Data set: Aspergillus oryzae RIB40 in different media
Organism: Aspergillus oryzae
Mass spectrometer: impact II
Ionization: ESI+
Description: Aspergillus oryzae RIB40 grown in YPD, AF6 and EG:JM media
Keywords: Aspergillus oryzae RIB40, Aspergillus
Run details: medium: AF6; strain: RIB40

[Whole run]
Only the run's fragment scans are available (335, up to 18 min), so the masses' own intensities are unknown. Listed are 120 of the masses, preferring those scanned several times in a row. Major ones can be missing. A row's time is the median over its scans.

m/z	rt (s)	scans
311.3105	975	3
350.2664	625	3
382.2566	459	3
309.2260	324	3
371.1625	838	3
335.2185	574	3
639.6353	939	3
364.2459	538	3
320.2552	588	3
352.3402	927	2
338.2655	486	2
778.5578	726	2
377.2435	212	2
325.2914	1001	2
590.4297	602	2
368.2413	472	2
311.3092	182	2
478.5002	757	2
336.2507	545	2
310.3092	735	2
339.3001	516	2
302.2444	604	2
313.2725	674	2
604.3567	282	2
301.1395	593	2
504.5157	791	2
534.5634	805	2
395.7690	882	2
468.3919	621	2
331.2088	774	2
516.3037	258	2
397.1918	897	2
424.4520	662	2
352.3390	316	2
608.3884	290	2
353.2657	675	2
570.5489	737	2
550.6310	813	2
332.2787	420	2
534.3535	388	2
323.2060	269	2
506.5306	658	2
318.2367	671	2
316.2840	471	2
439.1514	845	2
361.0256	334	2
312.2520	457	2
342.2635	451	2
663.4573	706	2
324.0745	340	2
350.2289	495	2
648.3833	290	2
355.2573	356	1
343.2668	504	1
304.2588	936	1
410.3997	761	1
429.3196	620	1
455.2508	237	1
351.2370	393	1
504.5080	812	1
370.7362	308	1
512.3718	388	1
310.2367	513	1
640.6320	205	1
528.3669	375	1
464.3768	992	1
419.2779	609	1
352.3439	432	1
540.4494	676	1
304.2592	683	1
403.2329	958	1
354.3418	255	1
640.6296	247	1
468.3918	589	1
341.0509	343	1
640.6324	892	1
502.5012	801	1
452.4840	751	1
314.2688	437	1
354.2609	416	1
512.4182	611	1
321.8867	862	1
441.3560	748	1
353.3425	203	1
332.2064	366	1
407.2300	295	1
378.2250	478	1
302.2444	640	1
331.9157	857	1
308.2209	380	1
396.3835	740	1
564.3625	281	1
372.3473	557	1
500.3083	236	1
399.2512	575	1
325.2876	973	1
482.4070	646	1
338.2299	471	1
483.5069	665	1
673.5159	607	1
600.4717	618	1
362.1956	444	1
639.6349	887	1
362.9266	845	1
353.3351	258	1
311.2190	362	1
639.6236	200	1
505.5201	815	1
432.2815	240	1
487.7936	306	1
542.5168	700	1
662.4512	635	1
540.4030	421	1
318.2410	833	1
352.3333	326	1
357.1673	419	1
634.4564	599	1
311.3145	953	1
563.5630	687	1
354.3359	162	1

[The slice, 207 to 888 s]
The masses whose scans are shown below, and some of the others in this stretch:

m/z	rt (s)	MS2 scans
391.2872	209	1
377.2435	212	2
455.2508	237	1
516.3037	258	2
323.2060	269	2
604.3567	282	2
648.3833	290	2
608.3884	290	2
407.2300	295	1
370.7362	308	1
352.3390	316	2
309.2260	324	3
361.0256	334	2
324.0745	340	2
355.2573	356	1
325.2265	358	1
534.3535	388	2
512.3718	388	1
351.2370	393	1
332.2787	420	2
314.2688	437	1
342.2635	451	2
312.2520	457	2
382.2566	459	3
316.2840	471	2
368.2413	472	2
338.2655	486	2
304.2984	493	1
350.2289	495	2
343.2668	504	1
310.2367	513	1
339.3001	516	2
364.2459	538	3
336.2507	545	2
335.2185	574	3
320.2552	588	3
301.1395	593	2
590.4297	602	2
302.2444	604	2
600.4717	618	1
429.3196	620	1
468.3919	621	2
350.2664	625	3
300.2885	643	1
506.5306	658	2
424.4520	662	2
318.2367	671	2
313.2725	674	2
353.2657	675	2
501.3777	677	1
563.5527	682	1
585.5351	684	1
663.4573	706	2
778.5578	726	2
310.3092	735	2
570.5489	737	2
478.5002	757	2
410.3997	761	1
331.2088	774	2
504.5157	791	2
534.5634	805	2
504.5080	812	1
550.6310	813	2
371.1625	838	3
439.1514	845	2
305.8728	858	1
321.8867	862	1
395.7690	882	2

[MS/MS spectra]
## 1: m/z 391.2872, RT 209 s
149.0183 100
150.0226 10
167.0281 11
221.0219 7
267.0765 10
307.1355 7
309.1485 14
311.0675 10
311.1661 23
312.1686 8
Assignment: Tentative composition C24H39O4+. Some main peaks are unassigned, so the spectrum may be mixed.

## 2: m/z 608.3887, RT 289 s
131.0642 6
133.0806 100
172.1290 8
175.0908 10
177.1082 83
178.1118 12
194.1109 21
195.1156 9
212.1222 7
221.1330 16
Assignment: The ion is C26H58NO14+. A better scan would help confirm this. Some main peaks are unassigned, so the spectrum may be mixed.

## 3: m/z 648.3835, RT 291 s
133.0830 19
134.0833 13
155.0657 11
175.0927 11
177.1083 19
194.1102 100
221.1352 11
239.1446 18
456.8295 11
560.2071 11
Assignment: The ion is C28H58NO15+. A better scan would help confirm this.

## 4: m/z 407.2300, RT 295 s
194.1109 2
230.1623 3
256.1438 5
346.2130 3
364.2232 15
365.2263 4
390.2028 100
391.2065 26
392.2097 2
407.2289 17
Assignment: Tentative composition C20H31N4O5+. Confidence 0.66.
Assigned peaks:
256.1438 = C15H18N3O+
364.2232 = C19H30N3O4+ (HNCO lost)
390.2028 = C20H28N3O5+ (NH3 lost)
407.2289 = C20H31N4O5+ precursor

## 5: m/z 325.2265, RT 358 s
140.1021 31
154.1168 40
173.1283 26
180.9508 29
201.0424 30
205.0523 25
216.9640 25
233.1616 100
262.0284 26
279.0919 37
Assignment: Tentative composition C21H29N2O+. Some main peaks are unassigned, so the spectrum may be mixed.

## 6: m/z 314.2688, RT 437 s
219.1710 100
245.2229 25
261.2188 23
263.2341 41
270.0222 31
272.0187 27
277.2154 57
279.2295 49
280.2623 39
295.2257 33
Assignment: Tentative composition C18H36NO3+. Some main peaks are unassigned, so the spectrum may be mixed.

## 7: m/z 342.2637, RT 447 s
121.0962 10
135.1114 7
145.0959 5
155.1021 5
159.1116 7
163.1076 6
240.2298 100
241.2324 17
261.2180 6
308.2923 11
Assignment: Tentative composition C19H36NO4+. A better scan would help confirm this.

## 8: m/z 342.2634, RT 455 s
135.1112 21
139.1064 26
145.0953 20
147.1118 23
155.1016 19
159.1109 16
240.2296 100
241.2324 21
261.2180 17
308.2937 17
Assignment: Tentative composition C19H36NO4+. A better scan would help confirm this. Some main peaks are unassigned, so the spectrum may be mixed.

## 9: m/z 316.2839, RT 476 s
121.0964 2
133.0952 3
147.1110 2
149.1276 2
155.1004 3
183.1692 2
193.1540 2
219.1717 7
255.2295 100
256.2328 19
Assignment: Tentative composition C18H38NO3+.

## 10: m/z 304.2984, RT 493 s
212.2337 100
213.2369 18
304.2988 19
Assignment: Tentative composition C21H38N+. Some main peaks are unassigned, so the spectrum may be mixed.

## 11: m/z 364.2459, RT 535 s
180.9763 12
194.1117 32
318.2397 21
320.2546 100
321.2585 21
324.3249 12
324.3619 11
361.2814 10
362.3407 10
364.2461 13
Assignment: Tentative composition C19H35NNaO4+.

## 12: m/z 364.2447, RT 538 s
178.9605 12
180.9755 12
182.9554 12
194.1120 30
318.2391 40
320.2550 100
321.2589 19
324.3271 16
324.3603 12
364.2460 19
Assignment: Tentative composition C19H35NNaO4+. Confidence 0.64.
Assigned peaks:
318.2391 = C18H33NNaO2+ (CH2O2 lost)
320.2550 = C18H35NNaO2+ (CO2 lost)
364.2460 = C19H35NNaO4+ precursor

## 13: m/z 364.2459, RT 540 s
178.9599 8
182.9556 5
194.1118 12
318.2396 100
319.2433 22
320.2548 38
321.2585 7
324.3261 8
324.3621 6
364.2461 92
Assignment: Tentative composition C19H35NNaO4+. Confidence 0.64.
Assigned peaks:
318.2396 = C18H33NNaO2+ (CH2O2 lost)
320.2548 = C18H35NNaO2+ (CO2 lost)
364.2461 = C19H35NNaO4+ precursor

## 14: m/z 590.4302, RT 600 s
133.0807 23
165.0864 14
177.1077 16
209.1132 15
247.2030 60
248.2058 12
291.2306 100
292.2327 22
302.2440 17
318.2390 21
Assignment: The ion is C31H60NO9+. Some main peaks are unassigned, so the spectrum may be mixed.

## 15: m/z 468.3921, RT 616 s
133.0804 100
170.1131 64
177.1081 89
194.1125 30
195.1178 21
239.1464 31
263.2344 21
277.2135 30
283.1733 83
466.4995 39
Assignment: Tentative composition C24H54NO7+. A better scan would help confirm this. Some main peaks are unassigned, so the spectrum may be mixed.

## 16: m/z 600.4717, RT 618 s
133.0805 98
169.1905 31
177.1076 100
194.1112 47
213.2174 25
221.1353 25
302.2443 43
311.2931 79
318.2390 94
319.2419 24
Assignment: Tentative composition C30H66NO10+.

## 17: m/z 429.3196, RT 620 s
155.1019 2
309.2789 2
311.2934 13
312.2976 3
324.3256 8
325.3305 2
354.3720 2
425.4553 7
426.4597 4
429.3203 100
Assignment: Tentative composition C22H46NaO6+. This ion alone may not settle the call.

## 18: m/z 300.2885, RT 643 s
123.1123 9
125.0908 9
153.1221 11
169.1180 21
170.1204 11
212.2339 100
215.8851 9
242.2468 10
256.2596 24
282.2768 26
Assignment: Tentative composition C18H38NO2+. Some main peaks are unassigned, so the spectrum may be mixed.

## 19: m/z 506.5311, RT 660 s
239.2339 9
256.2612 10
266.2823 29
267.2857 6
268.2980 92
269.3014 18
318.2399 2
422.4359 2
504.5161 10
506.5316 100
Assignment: Tentative composition C34H68NO+.

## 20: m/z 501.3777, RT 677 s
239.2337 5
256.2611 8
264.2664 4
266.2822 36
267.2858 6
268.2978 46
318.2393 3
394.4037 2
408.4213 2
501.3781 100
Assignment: The ion is C26H54NaO7+. This ion alone may not settle the call.

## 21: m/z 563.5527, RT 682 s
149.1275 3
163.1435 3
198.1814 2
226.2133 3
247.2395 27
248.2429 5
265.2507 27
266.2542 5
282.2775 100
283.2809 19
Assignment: The ion is C36H71N2O2+.

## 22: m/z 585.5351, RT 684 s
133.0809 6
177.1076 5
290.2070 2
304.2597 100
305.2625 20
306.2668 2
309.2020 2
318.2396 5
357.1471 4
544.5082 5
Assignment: The ion is C36H70N2NaO2+.

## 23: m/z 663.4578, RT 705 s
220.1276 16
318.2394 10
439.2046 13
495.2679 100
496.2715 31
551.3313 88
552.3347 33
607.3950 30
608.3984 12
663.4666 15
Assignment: [M+H]+ of C42H63O4P, probably Tris(2,4-di-tert-butylphenyl)phosphate, CC(C)(C)c1ccc(OP(=O)(Oc2ccc(C(C)(C)C)cc2C(C)(C)C)Oc2ccc(C(C)(C)C)cc2C(C)(C)C)c(C(C)(C)C)c1.

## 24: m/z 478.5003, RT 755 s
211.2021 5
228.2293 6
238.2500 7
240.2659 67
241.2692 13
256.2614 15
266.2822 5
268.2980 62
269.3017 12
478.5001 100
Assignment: Tentative composition C32H64NO+.

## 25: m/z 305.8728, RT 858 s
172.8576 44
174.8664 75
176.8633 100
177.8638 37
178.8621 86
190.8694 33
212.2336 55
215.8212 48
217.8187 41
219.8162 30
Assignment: Reads as inorganic or metal-containing ion. Confidence 0.80.

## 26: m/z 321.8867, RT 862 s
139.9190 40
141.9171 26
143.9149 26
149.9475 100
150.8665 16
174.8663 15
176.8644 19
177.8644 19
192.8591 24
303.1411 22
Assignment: Reads as inorganic or metal-containing ion. Confidence 0.65.

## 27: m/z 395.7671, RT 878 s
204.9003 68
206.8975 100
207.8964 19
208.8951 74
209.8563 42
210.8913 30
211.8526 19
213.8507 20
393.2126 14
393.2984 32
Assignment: Reads as inorganic or metal-containing ion. Confidence 0.80.

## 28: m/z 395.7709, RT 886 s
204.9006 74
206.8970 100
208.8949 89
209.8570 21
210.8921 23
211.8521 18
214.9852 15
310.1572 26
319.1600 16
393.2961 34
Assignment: Reads as inorganic or metal-containing ion. A better scan would help confirm this. Confidence 0.75.

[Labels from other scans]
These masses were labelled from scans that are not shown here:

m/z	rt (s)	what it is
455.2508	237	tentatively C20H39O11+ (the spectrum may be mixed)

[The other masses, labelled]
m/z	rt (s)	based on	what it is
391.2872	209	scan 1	tentatively C24H39O4+ (the spectrum may be mixed)
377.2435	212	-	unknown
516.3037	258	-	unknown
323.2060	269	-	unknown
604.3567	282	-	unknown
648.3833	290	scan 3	probably C28H58NO15+
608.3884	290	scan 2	probably C26H58NO14+ (the spectrum may be mixed)
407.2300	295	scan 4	tentatively C20H31N4O5+
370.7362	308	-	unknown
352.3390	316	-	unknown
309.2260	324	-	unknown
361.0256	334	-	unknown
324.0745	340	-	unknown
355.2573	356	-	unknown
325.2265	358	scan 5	tentatively C21H29N2O+ (the spectrum may be mixed)
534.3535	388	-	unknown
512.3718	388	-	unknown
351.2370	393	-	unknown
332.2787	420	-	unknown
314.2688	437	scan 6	tentatively C18H36NO3+ (the spectrum may be mixed)
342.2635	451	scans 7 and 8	tentatively C19H36NO4+
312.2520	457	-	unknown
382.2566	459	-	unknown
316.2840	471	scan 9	tentatively C18H38NO3+
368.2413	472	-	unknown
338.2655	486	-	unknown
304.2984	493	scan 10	tentatively C21H38N+ (the spectrum may be mixed)
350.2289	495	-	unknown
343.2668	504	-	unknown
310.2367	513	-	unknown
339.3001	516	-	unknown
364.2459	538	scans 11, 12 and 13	tentatively C19H35NNaO4+
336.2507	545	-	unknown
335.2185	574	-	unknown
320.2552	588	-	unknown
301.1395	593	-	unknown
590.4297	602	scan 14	probably C31H60NO9+ (the spectrum may be mixed)
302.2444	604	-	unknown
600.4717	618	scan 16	tentatively C30H66NO10+
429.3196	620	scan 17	tentatively C22H46NaO6+
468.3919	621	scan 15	tentatively C24H54NO7+ (the spectrum may be mixed)
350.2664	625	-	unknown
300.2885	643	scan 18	tentatively C18H38NO2+ (the spectrum may be mixed)
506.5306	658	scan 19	tentatively C34H68NO+
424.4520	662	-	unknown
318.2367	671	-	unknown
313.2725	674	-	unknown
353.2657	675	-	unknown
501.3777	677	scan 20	probably C26H54NaO7+
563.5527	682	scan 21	probably C36H71N2O2+
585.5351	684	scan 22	probably C36H70N2NaO2+
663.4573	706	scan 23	likely Tris(2,4-di-tert-butylphenyl)phosphate, C42H63O4P [M+H]+, usually a lab contaminant
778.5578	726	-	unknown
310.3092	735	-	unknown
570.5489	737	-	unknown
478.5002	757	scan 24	tentatively C32H64NO+
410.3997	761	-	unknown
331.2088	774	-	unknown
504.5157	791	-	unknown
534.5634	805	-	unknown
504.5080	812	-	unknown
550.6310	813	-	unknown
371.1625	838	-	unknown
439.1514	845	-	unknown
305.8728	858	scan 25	probably an inorganic or metal-containing ion
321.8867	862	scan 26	probably an inorganic or metal-containing ion
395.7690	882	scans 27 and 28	probably an inorganic or metal-containing ion